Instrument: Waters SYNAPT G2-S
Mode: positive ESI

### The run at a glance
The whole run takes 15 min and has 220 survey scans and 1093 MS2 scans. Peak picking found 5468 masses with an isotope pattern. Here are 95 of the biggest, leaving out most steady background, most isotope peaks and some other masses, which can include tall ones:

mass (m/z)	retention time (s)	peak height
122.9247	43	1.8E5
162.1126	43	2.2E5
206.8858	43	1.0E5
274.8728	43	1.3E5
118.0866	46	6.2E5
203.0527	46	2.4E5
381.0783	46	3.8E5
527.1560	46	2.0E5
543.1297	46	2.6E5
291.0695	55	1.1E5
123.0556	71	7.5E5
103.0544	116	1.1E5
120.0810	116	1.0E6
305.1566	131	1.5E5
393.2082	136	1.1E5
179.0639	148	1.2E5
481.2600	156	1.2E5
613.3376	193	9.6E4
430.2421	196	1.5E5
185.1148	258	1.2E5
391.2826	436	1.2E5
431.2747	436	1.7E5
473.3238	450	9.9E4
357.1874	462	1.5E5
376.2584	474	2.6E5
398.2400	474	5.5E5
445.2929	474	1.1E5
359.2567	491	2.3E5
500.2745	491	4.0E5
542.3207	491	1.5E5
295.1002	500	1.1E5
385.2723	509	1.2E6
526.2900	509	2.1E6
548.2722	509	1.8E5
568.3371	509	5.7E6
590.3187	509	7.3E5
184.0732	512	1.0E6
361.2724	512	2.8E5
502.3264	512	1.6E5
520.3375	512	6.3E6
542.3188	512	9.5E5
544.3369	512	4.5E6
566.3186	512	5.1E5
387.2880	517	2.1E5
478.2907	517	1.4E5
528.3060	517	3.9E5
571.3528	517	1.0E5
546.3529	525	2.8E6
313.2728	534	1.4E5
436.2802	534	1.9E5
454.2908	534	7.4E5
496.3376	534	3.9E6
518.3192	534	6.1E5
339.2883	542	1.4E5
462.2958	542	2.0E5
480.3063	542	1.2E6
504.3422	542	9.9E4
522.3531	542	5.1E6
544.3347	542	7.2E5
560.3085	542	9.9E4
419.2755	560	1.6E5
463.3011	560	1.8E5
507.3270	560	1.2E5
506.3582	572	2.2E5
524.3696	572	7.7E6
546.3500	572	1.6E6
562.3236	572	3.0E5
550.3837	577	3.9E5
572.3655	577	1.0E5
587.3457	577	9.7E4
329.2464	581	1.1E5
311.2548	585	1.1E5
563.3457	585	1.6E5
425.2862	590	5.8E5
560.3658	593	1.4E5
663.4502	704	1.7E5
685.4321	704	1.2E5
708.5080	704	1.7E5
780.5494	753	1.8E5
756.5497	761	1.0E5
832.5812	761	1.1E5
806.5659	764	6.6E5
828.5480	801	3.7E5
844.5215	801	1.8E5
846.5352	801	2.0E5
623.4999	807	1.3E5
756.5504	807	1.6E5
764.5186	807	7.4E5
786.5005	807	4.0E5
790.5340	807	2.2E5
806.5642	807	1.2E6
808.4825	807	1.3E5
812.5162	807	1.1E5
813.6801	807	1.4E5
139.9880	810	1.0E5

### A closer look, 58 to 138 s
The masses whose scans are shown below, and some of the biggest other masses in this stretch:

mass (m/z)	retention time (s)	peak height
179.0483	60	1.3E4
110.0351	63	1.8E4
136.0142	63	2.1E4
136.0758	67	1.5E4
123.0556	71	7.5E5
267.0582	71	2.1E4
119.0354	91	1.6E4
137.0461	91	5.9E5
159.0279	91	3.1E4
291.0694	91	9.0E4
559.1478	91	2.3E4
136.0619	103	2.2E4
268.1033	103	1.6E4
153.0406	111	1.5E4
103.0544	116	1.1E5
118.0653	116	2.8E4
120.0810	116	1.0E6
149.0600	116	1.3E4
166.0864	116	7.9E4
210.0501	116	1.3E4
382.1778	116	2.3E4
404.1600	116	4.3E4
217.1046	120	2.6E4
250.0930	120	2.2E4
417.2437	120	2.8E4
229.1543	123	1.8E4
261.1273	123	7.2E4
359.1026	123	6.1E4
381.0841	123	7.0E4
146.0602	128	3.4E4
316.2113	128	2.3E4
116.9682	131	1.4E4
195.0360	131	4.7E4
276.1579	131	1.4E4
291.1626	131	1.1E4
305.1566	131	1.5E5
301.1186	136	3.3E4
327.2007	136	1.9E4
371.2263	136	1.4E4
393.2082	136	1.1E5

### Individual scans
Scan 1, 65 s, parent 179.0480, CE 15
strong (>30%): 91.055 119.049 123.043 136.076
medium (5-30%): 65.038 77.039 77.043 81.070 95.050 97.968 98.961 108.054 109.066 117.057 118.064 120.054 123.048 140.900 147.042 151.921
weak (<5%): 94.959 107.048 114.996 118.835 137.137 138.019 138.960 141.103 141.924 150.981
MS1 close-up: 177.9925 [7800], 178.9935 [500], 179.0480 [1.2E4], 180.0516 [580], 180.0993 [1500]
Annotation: No annotation.

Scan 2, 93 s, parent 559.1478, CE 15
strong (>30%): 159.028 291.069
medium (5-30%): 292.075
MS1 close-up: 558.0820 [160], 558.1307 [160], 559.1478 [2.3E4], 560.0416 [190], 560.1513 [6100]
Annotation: The ion is C20H24N8NaO10+. (p = 0.99).
Assigned peaks:
- 159.028 C5H4N4NaO+

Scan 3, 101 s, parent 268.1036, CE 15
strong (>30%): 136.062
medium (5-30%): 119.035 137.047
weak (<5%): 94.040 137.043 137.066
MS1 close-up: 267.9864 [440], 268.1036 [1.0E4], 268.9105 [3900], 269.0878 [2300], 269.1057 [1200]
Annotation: C10H13N5O4, seen as [M+H]+. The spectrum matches Adenosine, n1(C2OC(CO)C(O)C2O)cnc2c(N)ncnc21 (MSI level 2).
Assigned peaks:
- 94.040 C4H4N3+ (loss of C6H10N2O4)
- 119.035 C5H3N4+ (loss of C5H11NO4)
- 136.062 C5H6N5+ protonated adenine
- 137.047 C5H5N4O+ (loss of C5H9NO3)

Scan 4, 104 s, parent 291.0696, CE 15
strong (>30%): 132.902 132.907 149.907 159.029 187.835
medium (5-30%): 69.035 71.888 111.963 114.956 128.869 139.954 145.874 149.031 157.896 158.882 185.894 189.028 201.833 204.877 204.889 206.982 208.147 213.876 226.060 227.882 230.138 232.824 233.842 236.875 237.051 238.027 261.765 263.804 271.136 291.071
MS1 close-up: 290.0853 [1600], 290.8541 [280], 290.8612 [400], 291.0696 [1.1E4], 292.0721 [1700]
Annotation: Best ion formula, uncertain: C10H12N4NaO5+. This scan alone may not settle the call. Much of the strong signal is not assigned to this ion.

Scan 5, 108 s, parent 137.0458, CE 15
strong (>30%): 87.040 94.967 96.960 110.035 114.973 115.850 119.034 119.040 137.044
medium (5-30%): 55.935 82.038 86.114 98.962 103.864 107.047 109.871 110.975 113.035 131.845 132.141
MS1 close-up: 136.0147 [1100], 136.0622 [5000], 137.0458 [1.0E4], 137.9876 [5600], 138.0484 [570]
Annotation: The ion is C5H5N4O+. This scan alone may not settle the call. Much of the strong signal is not assigned to this ion.

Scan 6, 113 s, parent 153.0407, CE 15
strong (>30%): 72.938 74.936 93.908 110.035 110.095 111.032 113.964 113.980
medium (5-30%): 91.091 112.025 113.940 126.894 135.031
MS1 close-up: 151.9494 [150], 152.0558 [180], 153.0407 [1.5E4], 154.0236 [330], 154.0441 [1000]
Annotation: Mass differences fit H2O to 135.031, C2H2O to 111.032, HNCO to 110.035.

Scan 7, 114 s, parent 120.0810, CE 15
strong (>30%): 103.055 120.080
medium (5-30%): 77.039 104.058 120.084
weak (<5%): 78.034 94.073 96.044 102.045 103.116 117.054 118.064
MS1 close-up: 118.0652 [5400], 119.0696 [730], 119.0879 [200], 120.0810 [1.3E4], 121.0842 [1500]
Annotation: Mass differences fit NH3 to 103.055.

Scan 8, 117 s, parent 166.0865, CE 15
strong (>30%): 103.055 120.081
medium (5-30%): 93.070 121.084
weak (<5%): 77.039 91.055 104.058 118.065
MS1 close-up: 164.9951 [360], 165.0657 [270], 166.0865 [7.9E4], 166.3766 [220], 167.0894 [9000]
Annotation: Mass differences fit CH2O2 to 120.081.

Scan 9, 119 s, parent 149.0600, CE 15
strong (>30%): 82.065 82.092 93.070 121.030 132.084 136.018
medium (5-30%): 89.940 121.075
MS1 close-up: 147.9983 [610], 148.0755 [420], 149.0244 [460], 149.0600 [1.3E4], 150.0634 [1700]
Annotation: Mass differences fit C2H4 to 121.030.

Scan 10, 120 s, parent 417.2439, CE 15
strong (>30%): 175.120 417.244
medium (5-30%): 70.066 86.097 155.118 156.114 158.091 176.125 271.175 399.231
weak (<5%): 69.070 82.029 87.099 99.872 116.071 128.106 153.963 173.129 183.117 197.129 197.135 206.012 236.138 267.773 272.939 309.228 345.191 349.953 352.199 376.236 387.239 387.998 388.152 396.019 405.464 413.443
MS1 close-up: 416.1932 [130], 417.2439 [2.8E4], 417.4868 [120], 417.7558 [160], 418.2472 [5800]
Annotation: C17H33N6O6+; most likely C17H32N6O6 as [M+H]+. No structure assigned. (p = 0.87).
Possible structures for C17H32N6O6 [M+H]+ (probability):
- 0.08 CC(C)CC(NC(=O)CCC(N)C(=O)O)C(=O)NC(CCCN=C(N)N)C(=O)O
- 0.07 CC(=O)OCC(N)C(=O)NC(CC(C)C)C(=O)NC(CCCN=C(N)N)C(=O)O (in silico)
- 0.06 CCC(C)C(NC(=O)C(N)COC(C)=O)C(=O)NC(CCCN=C(N)N)C(=O)O (in silico)
- 0.05 glutamylisoleucylarginine, CCC(C)C(NC(=O)C(N)CCC(=O)O)C(=O)NC(CCCN=C(N)N)C(=O)O
- 0.74 none of these
Assigned peaks:
- 69.070 C5H9+
- 70.066 C4H8N+
- 82.029 C4H4NO+
- 86.097 C5H12N+
- 116.071 C5H10NO2+
- 155.118 C8H15N2O+
- 156.114 C7H14N3O+
- 173.129 C8H17N2O2+
- 175.120 C6H15N4O2+
- 197.129 C10H17N2O2+
- 352.199 C16H26N5O4+
- 417.244 C17H33N6O6+ precursor

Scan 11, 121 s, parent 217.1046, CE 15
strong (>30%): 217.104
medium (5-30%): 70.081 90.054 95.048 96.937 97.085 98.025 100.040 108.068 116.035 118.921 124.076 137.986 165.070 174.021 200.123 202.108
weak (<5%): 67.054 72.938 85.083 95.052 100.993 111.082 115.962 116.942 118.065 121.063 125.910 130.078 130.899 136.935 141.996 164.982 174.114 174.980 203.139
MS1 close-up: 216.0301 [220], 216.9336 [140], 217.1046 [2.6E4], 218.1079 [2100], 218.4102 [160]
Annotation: Unknown.

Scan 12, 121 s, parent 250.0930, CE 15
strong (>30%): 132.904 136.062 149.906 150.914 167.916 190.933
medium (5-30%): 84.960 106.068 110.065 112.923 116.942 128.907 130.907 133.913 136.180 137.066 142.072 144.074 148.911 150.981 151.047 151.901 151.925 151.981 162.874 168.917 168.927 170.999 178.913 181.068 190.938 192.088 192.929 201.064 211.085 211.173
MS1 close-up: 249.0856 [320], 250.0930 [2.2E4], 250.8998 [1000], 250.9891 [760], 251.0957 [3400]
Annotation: Best ion formula, uncertain: C10H12N5O3+. This scan alone may not settle the call. Much of the strong signal is not assigned to this ion.

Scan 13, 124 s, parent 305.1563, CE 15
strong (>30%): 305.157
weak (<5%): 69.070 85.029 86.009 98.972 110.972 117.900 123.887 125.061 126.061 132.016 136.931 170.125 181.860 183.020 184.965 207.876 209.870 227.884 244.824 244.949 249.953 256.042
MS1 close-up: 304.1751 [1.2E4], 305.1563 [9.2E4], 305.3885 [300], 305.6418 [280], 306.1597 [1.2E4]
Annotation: Not annotated.

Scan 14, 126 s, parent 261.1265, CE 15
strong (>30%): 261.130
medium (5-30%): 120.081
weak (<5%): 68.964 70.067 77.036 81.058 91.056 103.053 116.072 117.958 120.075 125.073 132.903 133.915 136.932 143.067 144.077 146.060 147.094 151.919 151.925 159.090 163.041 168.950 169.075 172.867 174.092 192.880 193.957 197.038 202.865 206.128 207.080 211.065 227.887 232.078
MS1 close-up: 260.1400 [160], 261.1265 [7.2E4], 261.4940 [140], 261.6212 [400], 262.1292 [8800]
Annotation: No confident match or formula.

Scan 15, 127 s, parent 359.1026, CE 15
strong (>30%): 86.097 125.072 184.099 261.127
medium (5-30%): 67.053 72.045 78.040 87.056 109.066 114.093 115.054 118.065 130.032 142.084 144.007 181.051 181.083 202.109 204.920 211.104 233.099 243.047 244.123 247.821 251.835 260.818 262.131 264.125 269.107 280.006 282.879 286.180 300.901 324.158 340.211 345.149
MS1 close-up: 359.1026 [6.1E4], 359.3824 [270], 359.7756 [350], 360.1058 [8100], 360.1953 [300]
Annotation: Best ion formula, uncertain: C11H24N2O7PS+. This scan alone may not settle the call.

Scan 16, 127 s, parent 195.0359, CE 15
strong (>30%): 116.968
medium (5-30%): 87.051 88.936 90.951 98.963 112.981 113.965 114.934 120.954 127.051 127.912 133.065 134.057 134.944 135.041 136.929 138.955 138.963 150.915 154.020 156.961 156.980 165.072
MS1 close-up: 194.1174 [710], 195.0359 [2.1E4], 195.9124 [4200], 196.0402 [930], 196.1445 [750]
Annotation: Reads as inorganic or metal-containing ion. This scan alone may not settle the call. (p = 0.78)

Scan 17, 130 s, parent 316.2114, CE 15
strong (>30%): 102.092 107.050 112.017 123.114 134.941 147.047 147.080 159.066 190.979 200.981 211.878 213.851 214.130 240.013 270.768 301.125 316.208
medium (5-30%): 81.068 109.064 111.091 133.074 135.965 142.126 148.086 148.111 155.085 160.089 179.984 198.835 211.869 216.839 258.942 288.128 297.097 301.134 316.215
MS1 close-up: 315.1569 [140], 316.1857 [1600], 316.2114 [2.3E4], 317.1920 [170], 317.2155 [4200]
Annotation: Best ion formula, uncertain: C16H30NO5+. This scan alone may not settle the call. Much of the strong signal is not assigned to this ion.

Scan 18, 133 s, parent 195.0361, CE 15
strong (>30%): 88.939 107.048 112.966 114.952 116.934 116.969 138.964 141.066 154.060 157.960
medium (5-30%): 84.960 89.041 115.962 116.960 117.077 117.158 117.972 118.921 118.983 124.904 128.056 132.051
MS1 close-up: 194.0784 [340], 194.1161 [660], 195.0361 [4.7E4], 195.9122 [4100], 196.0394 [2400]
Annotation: Reads as inorganic or metal-containing ion. This scan alone may not settle the call. (p = 0.78)

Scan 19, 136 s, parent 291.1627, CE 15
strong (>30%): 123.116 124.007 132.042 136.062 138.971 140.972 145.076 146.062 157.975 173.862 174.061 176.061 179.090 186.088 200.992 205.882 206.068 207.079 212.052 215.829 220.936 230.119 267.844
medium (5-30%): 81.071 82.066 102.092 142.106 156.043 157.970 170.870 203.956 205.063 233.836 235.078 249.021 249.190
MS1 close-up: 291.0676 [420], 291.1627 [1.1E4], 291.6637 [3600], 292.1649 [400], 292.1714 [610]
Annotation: Unassigned.

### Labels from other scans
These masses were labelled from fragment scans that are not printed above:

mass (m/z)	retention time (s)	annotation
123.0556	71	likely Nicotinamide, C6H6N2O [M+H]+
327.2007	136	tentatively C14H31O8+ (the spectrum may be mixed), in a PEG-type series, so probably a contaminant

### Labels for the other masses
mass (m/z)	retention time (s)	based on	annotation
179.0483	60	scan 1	unknown
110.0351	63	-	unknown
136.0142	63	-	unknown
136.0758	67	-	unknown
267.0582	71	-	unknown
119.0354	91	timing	probably [M+H-H2O]+ of the molecule that gives 137.0461 (C5H4N4O)
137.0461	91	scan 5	probably C5H5N4O+ (the spectrum may be mixed), which with 159.0279 and 119.0354 fits [M+H]+ of C5H4N4O
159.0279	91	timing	probably [M+Na]+ of the molecule that gives 137.0461 (C5H4N4O)
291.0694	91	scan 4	tentatively C10H12N4NaO5+ (the spectrum may be mixed)
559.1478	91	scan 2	C20H24N8NaO10+
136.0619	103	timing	probably an in-source fragment of the molecule that gives 268.1033 (putatively Adenosine)
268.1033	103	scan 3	putatively Adenosine, C10H13N5O4 [M+H]+
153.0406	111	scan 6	unknown
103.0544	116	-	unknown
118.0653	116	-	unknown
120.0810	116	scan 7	unknown
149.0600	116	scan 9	unknown
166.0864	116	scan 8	unknown
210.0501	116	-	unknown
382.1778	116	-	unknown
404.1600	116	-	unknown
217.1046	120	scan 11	unknown
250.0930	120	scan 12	tentatively C10H12N5O3+ (the spectrum may be mixed)
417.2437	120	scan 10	probably C17H32N6O6 [M+H]+
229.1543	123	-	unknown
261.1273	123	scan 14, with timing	probably an in-source fragment of the molecule that gives 359.1026 (tentatively C11H24N2O7PS+)
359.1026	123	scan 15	tentatively C11H24N2O7PS+
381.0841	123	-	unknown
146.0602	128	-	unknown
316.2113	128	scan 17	tentatively C16H30NO5+ (the spectrum may be mixed)
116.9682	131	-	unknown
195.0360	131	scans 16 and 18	probably an inorganic or metal-containing ion
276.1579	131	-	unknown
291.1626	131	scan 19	unknown
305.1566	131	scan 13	unknown
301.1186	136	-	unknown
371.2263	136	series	likely an ethoxylated polymer, in a series with steps of C2H4O
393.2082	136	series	likely an ethoxylated polymer, in a series with steps of C2H4O

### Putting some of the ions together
- At 91 s, 3 masses probably come from one molecule, C5H4N4O: 137.0461 [M+H]+, 159.0279 [M+Na]+ and 119.0354 [M+H-H2O]+.
- At 103 s, 2 masses probably come from one molecule, putatively Adenosine (C10H13N5O4): 268.1033 [M+H]+ and 136.0619 fragment.